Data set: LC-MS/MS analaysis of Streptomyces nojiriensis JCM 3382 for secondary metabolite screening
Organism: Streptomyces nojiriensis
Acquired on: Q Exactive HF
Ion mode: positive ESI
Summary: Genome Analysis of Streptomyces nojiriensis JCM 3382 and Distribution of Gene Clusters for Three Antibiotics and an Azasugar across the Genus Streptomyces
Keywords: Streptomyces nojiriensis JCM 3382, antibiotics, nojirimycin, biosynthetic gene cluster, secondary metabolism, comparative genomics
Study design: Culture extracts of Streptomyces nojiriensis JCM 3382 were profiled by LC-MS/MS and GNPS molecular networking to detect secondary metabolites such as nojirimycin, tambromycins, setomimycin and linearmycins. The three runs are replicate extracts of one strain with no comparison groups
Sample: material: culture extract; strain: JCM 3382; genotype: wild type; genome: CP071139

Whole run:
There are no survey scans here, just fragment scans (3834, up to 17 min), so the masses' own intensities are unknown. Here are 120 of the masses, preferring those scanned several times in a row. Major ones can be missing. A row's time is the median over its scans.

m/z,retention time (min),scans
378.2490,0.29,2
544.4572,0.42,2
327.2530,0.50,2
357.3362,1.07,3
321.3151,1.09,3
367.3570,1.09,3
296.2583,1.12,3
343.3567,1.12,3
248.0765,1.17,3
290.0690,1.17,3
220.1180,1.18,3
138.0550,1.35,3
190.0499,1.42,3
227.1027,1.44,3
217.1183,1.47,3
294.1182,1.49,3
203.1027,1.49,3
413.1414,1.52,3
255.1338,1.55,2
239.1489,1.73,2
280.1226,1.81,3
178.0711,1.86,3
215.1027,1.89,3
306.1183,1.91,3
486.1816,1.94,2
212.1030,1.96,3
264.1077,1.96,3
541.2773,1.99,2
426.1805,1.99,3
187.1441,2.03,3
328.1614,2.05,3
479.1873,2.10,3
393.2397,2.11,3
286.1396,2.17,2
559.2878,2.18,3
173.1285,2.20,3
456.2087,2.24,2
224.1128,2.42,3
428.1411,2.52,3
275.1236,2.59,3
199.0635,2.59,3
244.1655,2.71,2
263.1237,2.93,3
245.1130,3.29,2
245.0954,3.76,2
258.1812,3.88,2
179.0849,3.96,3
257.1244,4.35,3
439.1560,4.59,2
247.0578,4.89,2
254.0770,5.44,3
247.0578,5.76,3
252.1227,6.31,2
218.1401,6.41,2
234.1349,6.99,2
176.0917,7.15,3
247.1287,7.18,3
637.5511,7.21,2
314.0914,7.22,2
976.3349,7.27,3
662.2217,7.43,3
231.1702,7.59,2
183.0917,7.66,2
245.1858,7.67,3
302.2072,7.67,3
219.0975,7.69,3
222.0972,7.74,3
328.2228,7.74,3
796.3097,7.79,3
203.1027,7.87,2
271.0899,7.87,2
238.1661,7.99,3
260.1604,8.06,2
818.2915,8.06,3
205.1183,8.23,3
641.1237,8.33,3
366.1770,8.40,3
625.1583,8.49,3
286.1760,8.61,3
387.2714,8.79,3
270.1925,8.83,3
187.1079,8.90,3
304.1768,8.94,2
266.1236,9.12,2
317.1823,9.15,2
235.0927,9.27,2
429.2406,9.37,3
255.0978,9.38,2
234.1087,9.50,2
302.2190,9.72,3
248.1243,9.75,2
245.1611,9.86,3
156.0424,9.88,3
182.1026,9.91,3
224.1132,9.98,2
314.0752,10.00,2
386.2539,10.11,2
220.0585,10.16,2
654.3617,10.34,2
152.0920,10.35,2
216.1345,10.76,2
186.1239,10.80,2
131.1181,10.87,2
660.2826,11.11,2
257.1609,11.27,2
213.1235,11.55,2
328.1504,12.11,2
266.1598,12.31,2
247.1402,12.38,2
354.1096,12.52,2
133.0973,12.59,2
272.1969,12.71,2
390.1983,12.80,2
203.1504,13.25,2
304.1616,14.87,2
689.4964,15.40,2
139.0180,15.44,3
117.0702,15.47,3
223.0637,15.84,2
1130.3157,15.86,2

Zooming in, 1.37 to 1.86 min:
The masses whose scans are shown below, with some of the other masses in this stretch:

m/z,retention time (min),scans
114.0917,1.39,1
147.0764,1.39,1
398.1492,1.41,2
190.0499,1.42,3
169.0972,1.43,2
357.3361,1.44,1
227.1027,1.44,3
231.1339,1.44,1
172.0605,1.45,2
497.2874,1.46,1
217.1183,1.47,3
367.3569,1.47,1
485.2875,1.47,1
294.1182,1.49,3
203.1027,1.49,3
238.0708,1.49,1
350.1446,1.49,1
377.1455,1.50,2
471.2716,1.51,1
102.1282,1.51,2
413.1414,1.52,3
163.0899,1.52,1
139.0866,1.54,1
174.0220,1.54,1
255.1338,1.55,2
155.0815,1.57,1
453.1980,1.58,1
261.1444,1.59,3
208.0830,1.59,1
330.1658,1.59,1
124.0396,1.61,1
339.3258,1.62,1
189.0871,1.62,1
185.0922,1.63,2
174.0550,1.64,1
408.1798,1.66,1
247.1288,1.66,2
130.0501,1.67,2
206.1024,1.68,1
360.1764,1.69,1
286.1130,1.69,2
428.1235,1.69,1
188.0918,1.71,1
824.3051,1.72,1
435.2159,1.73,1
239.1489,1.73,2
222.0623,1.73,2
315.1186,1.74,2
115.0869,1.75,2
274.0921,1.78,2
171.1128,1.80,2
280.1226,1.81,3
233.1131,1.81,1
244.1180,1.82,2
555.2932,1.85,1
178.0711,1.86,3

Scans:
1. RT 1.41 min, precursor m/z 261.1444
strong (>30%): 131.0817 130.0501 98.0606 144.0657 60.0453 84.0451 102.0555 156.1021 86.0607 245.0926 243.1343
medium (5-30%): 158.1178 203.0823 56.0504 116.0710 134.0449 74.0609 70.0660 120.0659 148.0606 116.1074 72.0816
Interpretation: Ion C11H21N2O5+, likely [M+H]+ of C11H20N2O5; structure open. Likely class: Carboxylic acids and derivatives.
Peak assignments: 56.0504 C3H6N+ | 60.0453 C2H6NO+ | 70.0660 C4H8N+ (C7H13NO5 lost) | 72.0816 C4H10N+ (C7H11NO5 lost) | 74.0609 C3H8NO+ (C8H13NO4 lost) | 84.0451 C4H6NO+ (C7H15NO4 lost) | 86.0607 C4H8NO+ (C7H13NO4 lost) | 98.0606 C5H8NO+ (C6H13NO4 lost) | 102.0555 C4H8NO2+ (C7H13NO3 lost) | 116.0710 C5H10NO2+ (C6H11NO3 lost) | 116.1074 C6H14NO+ (C5H7NO4 lost) | 120.0659 C4H10NO3+ (C7H11NO2 lost) | 130.0501 C5H8NO3+ (C6H13NO2 lost) | 131.0817 C5H11N2O2+ (C6H10O3 lost) | 134.0449 C4H8NO4+ (C7H13NO lost) | 144.0657 C6H10NO3+ (C5H11NO2 lost) | 148.0606 C5H10NO4+ (C6H11NO lost) | 156.1021 C8H14NO2+ (C3H7NO3 lost) | 158.1178 C8H16NO2+ (C3H5NO3 lost) | 243.1343 C11H19N2O4+ (H2O lost)

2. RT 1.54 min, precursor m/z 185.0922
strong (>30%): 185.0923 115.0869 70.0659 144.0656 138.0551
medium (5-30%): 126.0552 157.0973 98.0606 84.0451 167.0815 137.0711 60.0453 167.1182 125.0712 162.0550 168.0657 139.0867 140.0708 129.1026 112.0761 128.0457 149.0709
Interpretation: The ion is C8H13N2O3+.
Peak assignments: 60.0453 C2H6NO+ (C6H7NO2 lost) | 70.0659 C4H8N+ (C4H5NO3 lost) | 84.0451 C4H6NO+ (C4H7NO2 lost) | 98.0606 C5H8NO+ (C3H5NO2 lost) | 112.0761 C6H10NO+ (C2H3NO2 lost) | 115.0869 C5H11N2O+ (C3H2O2 lost) | 125.0712 C6H9N2O+ (C2H4O2 lost) | 126.0552 C6H8NO2+ (C2H5NO lost) | 129.1026 C6H13N2O+ (C2O2 lost) | 137.0711 C7H9N2O+ (CH4O2 lost) | 138.0551 C7H8NO2+ (CH5NO lost) | 139.0867 C7H11N2O+ (CH2O2 lost) | 140.0708 C7H10NO2+ (CH3NO lost) | 144.0656 C6H10NO3+ (C2H3N lost) | 149.0709 C8H9N2O+ (2 H2O lost) | 157.0973 C7H13N2O2+ (CO lost) | 167.0815 C8H11N2O2+ (H2O lost) | 168.0657 C8H10NO3+ (NH3 lost) | 185.0923 precursor

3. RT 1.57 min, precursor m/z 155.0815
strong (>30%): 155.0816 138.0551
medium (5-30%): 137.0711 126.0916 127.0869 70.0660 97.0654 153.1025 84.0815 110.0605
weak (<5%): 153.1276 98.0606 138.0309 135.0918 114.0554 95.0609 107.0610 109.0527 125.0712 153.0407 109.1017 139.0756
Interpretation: The ion is C7H11N2O2+.
Peak assignments: 70.0660 C4H8N+ (C3H3NO2 lost) | 84.0815 C5H10N+ (C2HNO2 lost) | 95.0609 C5H7N2+ (C2H4O2 lost) | 97.0654 C6H9O+ (CH2N2O lost) | 98.0606 C5H8NO+ (C2H3NO lost) | 107.0610 C6H7N2+ (CH4O2 lost) | 110.0605 C6H8NO+ (CH3NO lost) | 114.0554 C5H8NO2+ (C2H3N lost) | 125.0712 C6H9N2O+ (CH2O lost) | 127.0869 C6H11N2O+ (CO lost) | 137.0711 C7H9N2O+ (H2O lost) | 138.0551 C7H8NO2+ (NH3 lost) | 155.0816 precursor

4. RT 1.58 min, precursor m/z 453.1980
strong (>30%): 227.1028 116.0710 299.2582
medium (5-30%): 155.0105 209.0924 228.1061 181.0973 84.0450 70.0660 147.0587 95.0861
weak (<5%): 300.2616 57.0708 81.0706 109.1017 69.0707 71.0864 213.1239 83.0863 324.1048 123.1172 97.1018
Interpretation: The ion is C20H29N4O8+.
Peak assignments: 57.0708 C4H9+ | 69.0707 C5H9+ | 70.0660 C4H8N+ | 71.0864 C5H11+ | 81.0706 C6H9+ | 84.0450 C4H6NO+ | 95.0861 C7H11+ | 109.1017 C8H13+ | 116.0710 C5H10NO2+ | 181.0973 C9H13N2O2+ | 209.0924 C10H13N2O3+ | 227.1028 C10H15N2O4+

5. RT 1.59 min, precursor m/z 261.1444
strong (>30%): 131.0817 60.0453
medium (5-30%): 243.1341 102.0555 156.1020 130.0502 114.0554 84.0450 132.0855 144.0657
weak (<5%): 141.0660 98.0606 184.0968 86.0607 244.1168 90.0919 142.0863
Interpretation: Ion C11H21N2O5+, likely [M+H]+ of C11H20N2O5; structure open.
Peak assignments: 60.0453 C2H6NO+ | 84.0450 C4H6NO+ (C7H15NO4 lost) | 98.0606 C5H8NO+ (C6H13NO4 lost) | 102.0555 C4H8NO2+ (C7H13NO3 lost) | 114.0554 C5H8NO2+ (C6H13NO3 lost) | 130.0502 C5H8NO3+ (C6H13NO2 lost) | 131.0817 C5H11N2O2+ (C6H10O3 lost) | 141.0660 C6H9N2O2+ (C5H12O3 lost) | 144.0657 C6H10NO3+ (C5H11NO2 lost) | 156.1020 C8H14NO2+ (C3H7NO3 lost) | 243.1341 C11H19N2O4+ (H2O lost)

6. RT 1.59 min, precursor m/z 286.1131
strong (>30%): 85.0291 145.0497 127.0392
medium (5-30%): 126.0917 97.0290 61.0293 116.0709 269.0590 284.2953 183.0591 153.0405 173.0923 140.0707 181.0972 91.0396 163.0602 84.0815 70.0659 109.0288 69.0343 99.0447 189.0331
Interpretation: Best ion formula, uncertain: C9H20NO9+.
Peak assignments: 61.0293 C2H5O2+ | 69.0343 C4H5O+ | 85.0291 C4H5O2+ | 91.0396 C3H7O3+ (C6H13NO6 lost) | 97.0290 C5H5O2+ | 99.0447 C5H7O2+ | 109.0288 C6H5O2+ | 127.0392 C6H7O3+ | 145.0497 C6H9O4+ | 153.0405 C4H9O6+ (C5H11NO3 lost) | 163.0602 C6H11O5+ (C3H9NO4 lost)

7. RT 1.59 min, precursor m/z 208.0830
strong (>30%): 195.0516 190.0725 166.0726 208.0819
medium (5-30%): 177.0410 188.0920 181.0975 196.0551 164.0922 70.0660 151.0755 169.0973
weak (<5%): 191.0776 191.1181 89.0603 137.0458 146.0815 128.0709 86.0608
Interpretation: Best ion formula, uncertain: C8H10N5O2+. The call may need more than this one scan.
Ranked candidates for C8H9N5O2 [M+H]+: CNC(=O)c1c[nH]c2nc(N)[nH]c(=O)c12 (in silico) 0.15 | other 0.85
Peak assignments: 70.0660 C4H8N+ (C4H2N4O2 lost) | 166.0726 C6H8N5O+ (C2H2O lost) | 177.0410 C7H5N4O2+ (CH5N lost) | 190.0725 C8H8N5O+ (H2O lost) | 208.0819 precursor

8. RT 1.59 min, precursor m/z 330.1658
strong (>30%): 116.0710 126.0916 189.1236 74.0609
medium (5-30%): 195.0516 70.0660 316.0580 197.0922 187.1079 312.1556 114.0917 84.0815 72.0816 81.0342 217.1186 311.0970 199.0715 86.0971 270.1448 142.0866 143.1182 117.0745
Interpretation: Ion C14H24N3O6+, likely [M+H]+ of C14H23N3O6; structure open.
Ranked candidates for C14H23N3O6 [M+H]+: Asp-Val-Pro, CC(C)C(NC(=O)C(N)CC(=O)O)C(=O)N1CCCC1C(=O)O 0.14 | other 0.86
Peak assignments: 70.0660 C4H8N+ | 72.0816 C4H10N+ | 74.0609 C3H8NO+ | 81.0342 C5H5O+ | 84.0815 C5H10N+ | 86.0971 C5H12N+ | 114.0917 C6H12NO+ | 116.0710 C5H10NO2+ | 126.0916 C7H12NO+ | 142.0866 C7H12NO2+ (C7H12N2O4 lost) | 143.1182 C7H15N2O+ (C7H9NO5 lost) | 187.1079 C8H15N2O3+ (C6H9NO3 lost) | 189.1236 C8H17N2O3+ (C6H7NO3 lost) | 197.0922 C9H13N2O3+ (C5H11NO3 lost) | 199.0715 C8H11N2O4+ (C6H13NO2 lost) | 217.1186 C9H17N2O4+ (C5H7NO2 lost) | 270.1448 C12H20N3O4+ (C2H4O2 lost) | 312.1556 C14H22N3O5+ (H2O lost)

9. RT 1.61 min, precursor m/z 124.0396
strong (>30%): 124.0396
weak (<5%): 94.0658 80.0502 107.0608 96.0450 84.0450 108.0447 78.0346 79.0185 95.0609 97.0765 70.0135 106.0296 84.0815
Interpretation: Ion C6H6NO2+, likely [M+H]+ of C6H5NO2; structure open.

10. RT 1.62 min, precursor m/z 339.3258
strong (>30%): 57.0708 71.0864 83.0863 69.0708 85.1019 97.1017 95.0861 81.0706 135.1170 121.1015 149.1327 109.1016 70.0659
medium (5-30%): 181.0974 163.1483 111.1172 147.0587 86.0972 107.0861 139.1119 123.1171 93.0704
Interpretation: Small ions: 139.1119 C9H15O+, 135.1170 C10H15+, 123.1171 C9H15+, 121.1015 C9H13+, 111.1172 C8H15+, 109.1016 C8H13+, 107.0861 C8H11+, 97.1017 C7H13+, 95.0861 C7H11+, 93.0704 C7H9+, 85.1019 C6H13+, 81.0706 C6H9+. No formula scored well. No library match.

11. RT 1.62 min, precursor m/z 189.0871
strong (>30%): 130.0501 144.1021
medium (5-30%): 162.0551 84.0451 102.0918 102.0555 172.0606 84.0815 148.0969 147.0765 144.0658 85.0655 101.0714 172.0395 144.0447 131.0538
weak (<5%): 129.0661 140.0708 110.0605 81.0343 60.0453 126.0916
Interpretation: [M+H]+ of C7H12N2O4, probably Aceglutamide, CC(=O)NC(CCC(N)=O)C(=O)O. Likely class: Carboxylic acids and derivatives.
Ranked candidates for C7H12N2O4 [M+H]+: Aceglutamide, CC(=O)NC(CCC(N)=O)C(=O)O 0.71 | other 0.29
Peak assignments: 84.0451 C4H6NO+ (C3H7NO3 lost) | 84.0815 C5H10N+ (C2H3NO4 lost) | 85.0655 C5H9O+ (C2H4N2O3 lost) | 101.0714 C4H9N2O+ (C3H4O3 lost) | 102.0555 C4H8NO2+ (C3H5NO2 lost) | 102.0918 C5H12NO+ (C2HNO3 lost) | 110.0605 C6H8NO+ (CH5NO3 lost) | 129.0661 C5H9N2O2+ (C2H4O2 lost) | 130.0501 C5H8NO3+ (C2H5NO lost) | 144.0658 C6H10NO3+ (CH3NO lost) | 147.0765 C5H11N2O3+ (C2H2O lost) | 172.0606 C7H10NO4+ (NH3 lost)

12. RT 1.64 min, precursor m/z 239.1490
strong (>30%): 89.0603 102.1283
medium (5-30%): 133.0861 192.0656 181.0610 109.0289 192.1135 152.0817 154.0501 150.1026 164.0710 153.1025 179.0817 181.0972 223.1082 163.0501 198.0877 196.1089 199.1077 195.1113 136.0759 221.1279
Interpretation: Ion C10H23O6+, likely [M+H]+ of C10H22O6; structure open.

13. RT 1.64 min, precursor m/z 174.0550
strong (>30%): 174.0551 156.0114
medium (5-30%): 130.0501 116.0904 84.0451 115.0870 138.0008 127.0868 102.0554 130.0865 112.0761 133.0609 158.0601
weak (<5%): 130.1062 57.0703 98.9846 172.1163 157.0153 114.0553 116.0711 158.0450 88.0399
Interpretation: Best ion formula, uncertain: C10H8NO2+.

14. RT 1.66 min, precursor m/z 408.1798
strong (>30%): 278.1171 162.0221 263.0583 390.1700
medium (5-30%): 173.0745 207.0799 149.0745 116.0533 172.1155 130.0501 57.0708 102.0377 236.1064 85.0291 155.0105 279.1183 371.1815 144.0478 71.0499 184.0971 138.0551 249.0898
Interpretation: Precursor loses H2O to 390.1700. Tentative formulas, best first: C16H30N3O7S+ 0.70. If right, neutral C16H29N3O7S, [M+H]+. Assuming C16H30N3O7S+: fragments: 390.1700 C16H28N3O6S+, 278.1171 C10H20N3O4S+, 263.0583 C10H15O6S+, 236.1064 C8H18N3O3S+, 207.0799 C7H15N2O3S+, 184.0971 C9H14NO3+, 173.0745 C7H13N2OS+, 172.1155 C9H18NS+, 162.0221 C5H8NO3S+, 149.0745 C5H13N2OS+, 144.0478 C6H10NOS+, 138.0551 C7H8NO2+, 130.0501 C5H8NO3+, 116.0533 C5H10NS+, 102.0377 C4H8NS+, 85.0291 C4H5O2+, 71.0499 C4H7O+, 57.0708 C4H9+. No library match.

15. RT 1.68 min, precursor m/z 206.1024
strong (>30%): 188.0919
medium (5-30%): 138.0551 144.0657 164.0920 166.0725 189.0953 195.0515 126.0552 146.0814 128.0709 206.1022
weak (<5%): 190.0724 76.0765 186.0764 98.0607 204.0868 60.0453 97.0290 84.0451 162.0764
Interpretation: Ion C8H16NO5+, likely [M+H]+ of C8H15NO5; structure open.
Ranked candidates for C8H15NO5 [M+H]+: CC(CO)NC(CCC(=O)O)C(=O)O 0.08 | 2-(Acetylamino)-2,6-Dideoxy-Alpha-Galactopyranose, CC(=O)NC1C(O)OC(C)C(O)C1O 0.06 | other 0.86
Peak assignments: 76.0765 C3H10NO+ (C5H6O4 lost) | 98.0607 C5H8NO+ (C3H8O4 lost) | 126.0552 C6H8NO2+ | 128.0709 C6H10NO2+ (C2H6O3 lost) | 138.0551 C7H8NO2+ | 144.0657 C6H10NO3+ (C2H6O2 lost) | 146.0814 C6H12NO3+ (C2H4O2 lost) | 164.0920 C6H14NO4+ (C2H2O lost) | 188.0919 C8H14NO4+ (H2O lost) | 190.0724 C7H12NO5+ (CH4 lost) | 206.1022 precursor

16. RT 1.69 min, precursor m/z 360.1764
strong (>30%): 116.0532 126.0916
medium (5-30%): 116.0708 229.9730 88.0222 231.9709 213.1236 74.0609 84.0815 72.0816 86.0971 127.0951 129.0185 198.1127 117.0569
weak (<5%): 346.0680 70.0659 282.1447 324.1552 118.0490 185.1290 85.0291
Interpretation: Small ions: 129.0185 C5H5O4+, 126.0916 C7H12NO+, 116.0708 C5H10NO2+, 86.0971 C5H12N+, 84.0815 C5H10N+. No formula scored well. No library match.

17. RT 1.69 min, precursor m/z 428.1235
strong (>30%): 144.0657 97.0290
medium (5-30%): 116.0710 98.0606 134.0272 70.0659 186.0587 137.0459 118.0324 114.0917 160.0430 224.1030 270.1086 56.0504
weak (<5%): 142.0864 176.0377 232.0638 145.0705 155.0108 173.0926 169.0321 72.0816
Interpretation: Ion C16H22N5O7S+, likely [M+H]+ of C16H21N5O7S; structure open. Likely class: 5'-deoxyribonucleosides.
Ranked candidates for C16H21N5O7S [M+H]+: CC(=O)NC(CCSCC1OC(n2cnc3c(O)ncnc32)C(O)C1O)C(=O)O (in silico) 0.19 | other 0.81
Peak assignments: 56.0504 C3H6N+ | 70.0659 C4H8N+ | 97.0290 C5H5O2+ | 98.0606 C5H8NO+ | 114.0917 C6H12NO+ | 116.0710 C5H10NO2+ | 118.0324 C4H8NOS+ | 134.0272 C4H8NO2S+ | 137.0459 C5H5N4O+ | 142.0864 C7H12NO2+ | 144.0657 C6H10NO3+ | 160.0430 C6H10NO2S+ | 176.0377 C6H10NO3S+ | 186.0587 C8H12NO2S+ | 224.1030 C10H14N3O3+ | 270.1086 C11H16N3O5+ (C5H6N2O2S lost)

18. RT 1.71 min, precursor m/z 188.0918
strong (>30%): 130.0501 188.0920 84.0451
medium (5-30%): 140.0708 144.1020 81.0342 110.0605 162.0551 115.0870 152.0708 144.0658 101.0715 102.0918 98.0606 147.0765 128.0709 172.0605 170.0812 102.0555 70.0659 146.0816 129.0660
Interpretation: The ion is C8H14NO4+.
Peak assignments: 70.0659 C4H8N+ (C4H6O4 lost) | 81.0342 C5H5O+ (C3H9NO3 lost) | 84.0451 C4H6NO+ (C4H8O3 lost) | 98.0606 C5H8NO+ (C3H6O3 lost) | 102.0555 C4H8NO2+ (C4H6O2 lost) | 102.0918 C5H12NO+ (C3H2O3 lost) | 110.0605 C6H8NO+ (C2H6O3 lost) | 128.0709 C6H10NO2+ (C2H4O2 lost) | 130.0501 C5H8NO3+ (C3H6O lost) | 140.0708 C7H10NO2+ (CH4O2 lost) | 144.0658 C6H10NO3+ (C2H4O lost) | 144.1020 C7H14NO2+ (CO2 lost) | 146.0816 C6H12NO3+ (C2H2O lost) | 152.0708 C8H10NO2+ (2 H2O lost) | 170.0812 C8H12NO3+ (H2O lost) | 172.0605 C7H10NO4+ (CH4 lost) | 188.0920 precursor

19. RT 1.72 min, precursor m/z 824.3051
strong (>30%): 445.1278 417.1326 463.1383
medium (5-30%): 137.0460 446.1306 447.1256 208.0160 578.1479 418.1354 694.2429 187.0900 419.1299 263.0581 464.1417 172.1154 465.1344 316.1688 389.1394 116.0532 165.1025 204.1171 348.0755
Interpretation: Small ions: 165.1025 C9H13N2O+, 137.0460 C5H5N4O+. No formula scored well. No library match.

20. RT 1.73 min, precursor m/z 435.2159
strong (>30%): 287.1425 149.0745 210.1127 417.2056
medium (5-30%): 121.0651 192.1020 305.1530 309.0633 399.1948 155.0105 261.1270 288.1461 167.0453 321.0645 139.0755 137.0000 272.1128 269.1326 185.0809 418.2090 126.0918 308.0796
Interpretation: Precursor loses H2O to 417.2056, 2 H2O to 399.1948. Tentative formulas, best first: C19H35N2O7S+ 0.57. If right, neutral C19H34N2O7S, [M+H]+. Assuming C19H35N2O7S+: assigned ions: 417.2056 C19H33N2O6S+, 399.1948 C19H31N2O5S+, 305.1530 C13H25N2O4S+, 287.1425 C13H23N2O3S+, 272.1128 C12H18NO6+, 269.1326 C13H21N2O2S+, 261.1270 C11H21N2O3S+, 210.1127 C11H16NO3+, 192.1020 C11H14NO2+, 185.0809 C9H13O4+, 167.0453 C7H7N2O3+, 149.0745 C5H13N2OS+, 139.0755 C8H11O2+, 126.0918 C7H12NO+, 121.0651 C8H9O+. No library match.

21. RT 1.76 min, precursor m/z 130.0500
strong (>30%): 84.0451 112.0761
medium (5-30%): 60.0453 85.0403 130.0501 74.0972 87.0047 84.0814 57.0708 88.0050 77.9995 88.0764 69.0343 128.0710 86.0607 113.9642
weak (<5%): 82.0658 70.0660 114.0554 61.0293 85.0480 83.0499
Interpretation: The ion is C5H8NO3+. May be an in-source fragment.
Peak assignments: 60.0453 C2H6NO+ (C3H2O2 lost) | 61.0293 C2H5O2+ (C3H3NO lost) | 69.0343 C4H5O+ (CH3NO2 lost) | 84.0451 C4H6NO+ (CH2O2 lost) | 86.0607 C4H8NO+ (CO2 lost) | 130.0501 precursor

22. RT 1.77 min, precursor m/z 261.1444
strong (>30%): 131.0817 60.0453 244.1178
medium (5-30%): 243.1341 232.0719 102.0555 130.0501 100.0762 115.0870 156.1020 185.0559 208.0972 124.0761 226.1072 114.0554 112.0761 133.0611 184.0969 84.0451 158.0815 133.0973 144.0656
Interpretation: Ion C11H21N2O5+, likely [M+H]+ of C11H20N2O5; structure open.
Peak assignments: 60.0453 C2H6NO+ | 84.0451 C4H6NO+ (C7H15NO4 lost) | 100.0762 C5H10NO+ (C6H11NO4 lost) | 102.0555 C4H8NO2+ (C7H13NO3 lost) | 112.0761 C6H10NO+ (C5H11NO4 lost) | 114.0554 C5H8NO2+ (C6H13NO3 lost) | 115.0870 C5H11N2O+ (C6H10O4 lost) | 124.0761 C7H10NO+ (C4H11NO4 lost) | 130.0501 C5H8NO3+ (C6H13NO2 lost) | 131.0817 C5H11N2O2+ (C6H10O3 lost) | 133.0611 C4H9N2O3+ (C7H12O2 lost) | 133.0973 C5H13N2O2+ (C6H8O3 lost) | 144.0656 C6H10NO3+ (C5H11NO2 lost) | 156.1020 C8H14NO2+ (C3H7NO3 lost) | 158.0815 C7H12NO3+ (C4H9NO2 lost) | 184.0969 C9H14NO3+ (C2H7NO2 lost) | 208.0972 C11H14NO3+ (2 H2O + NH3 lost) | 226.1072 C11H16NO4+ (H2O + NH3 lost) | 243.1341 C11H19N2O4+ (H2O lost) | 244.1178 C11H18NO5+ (NH3 lost)

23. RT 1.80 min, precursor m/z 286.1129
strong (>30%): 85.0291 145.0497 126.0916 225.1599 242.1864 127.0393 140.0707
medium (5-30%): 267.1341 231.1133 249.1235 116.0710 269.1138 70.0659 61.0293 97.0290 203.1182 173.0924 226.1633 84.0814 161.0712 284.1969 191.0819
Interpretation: Small ions: 173.0924 C7H13N2O3+, 145.0497 C6H9O4+, 127.0393 C6H7O3+, 126.0916 C7H12NO+, 116.0710 C5H10NO2+, 97.0290 C5H5O2+, 85.0291 C4H5O2+, 84.0814 C5H10N+. No formula scored well. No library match.

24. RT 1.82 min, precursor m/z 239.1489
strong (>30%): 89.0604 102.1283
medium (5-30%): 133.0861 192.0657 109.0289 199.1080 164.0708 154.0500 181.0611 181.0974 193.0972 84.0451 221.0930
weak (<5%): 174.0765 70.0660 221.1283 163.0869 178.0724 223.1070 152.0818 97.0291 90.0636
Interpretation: Ion C10H23O6+, likely [M+H]+ of C10H22O6; structure open.
Ranked candidates for C10H22O6 [M+H]+: pentaethylene glycol, OCCOCCOCCOCCOCCO 0.35 | other 0.65
Peak assignments: 89.0604 C4H9O2+ (C6H14O4 lost) | 97.0291 C5H5O2+ | 109.0289 C6H5O2+ | 133.0861 C6H13O3+ (C4H10O3 lost)

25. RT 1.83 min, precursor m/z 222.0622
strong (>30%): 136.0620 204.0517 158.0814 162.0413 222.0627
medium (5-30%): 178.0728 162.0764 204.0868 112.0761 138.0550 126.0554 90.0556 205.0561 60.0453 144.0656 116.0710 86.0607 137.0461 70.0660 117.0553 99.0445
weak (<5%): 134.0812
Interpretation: Ion C8H8N5O3+, likely [M+H]+ of C8H7N5O3; structure open. Likely class: Imidazopyrimidines.
Ranked candidates for C8H7N5O3 [M+H]+: O=C(O)CC(=O)Nc1ncnc2nc[nH]c12 (in silico) 0.18 | other 0.82
Peak assignments: 99.0445 C5H7O2+ (C3HN5O lost) | 126.0554 C6H8NO2+ (C2N4O lost) | 136.0620 C5H6N5+ (C3H2O3 lost) | 137.0461 C5H5N4O+ (C3H3NO2 lost) | 162.0413 C6H4N5O+ (C2H4O2 lost) | 178.0728 C7H8N5O+ (CO2 lost) | 204.0517 C8H6N5O2+ (H2O lost) | 222.0627 precursor

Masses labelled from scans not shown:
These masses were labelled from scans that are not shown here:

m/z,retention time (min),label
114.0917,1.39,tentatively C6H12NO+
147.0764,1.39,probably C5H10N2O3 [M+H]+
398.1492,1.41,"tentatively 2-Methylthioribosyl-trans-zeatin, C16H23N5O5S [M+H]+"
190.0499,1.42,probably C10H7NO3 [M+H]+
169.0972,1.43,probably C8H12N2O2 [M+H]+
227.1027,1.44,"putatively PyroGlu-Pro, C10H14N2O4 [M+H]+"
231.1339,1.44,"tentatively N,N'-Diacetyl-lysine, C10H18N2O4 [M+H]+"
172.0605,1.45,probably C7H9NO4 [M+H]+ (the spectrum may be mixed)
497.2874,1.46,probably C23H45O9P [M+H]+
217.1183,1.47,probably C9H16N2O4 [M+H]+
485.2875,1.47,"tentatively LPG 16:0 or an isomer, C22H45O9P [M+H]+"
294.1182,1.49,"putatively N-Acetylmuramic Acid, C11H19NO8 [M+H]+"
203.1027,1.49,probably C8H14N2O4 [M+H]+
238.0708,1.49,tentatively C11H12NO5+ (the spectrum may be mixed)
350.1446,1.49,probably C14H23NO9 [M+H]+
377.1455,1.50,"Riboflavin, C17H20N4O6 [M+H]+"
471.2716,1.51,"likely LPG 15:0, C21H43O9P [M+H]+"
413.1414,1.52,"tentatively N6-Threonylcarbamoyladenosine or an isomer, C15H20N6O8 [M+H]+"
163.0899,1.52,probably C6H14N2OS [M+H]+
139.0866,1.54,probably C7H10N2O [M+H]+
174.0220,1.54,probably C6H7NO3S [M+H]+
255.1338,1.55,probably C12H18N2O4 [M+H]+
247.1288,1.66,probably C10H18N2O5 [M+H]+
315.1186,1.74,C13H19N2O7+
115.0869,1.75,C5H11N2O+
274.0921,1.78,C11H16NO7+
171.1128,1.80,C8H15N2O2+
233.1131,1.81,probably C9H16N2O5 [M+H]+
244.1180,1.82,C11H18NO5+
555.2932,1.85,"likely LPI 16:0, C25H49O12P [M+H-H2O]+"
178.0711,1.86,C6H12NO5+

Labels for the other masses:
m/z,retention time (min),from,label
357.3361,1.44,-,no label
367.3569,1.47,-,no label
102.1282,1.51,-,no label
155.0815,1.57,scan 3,C7H11N2O2+
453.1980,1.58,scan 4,C20H29N4O8+
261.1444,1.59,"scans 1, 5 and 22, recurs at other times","probably C11H20N2O5 [M+H]+ (perhaps background, or a peak's tail)"
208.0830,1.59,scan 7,tentatively C8H10N5O2+
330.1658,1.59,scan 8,probably C14H23N3O6 [M+H]+
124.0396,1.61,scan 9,probably C6H5NO2 [M+H]+
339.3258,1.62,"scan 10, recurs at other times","no label (perhaps background, or a peak's tail)"
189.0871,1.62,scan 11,"likely Aceglutamide, C7H12N2O4 [M+H]+"
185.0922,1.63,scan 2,C8H13N2O3+
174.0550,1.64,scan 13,tentatively C10H8NO2+
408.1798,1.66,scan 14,no label
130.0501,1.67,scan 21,C5H8NO3+
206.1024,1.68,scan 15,probably C8H15NO5 [M+H]+
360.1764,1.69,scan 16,no label
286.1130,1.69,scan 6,tentatively C9H20NO9+
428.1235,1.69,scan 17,probably C16H21N5O7S [M+H]+
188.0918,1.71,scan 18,C8H14NO4+
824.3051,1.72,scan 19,no label
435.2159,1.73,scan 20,no label
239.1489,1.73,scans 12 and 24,probably C10H22O6 [M+H]+
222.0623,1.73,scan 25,probably C8H7N5O3 [M+H]+
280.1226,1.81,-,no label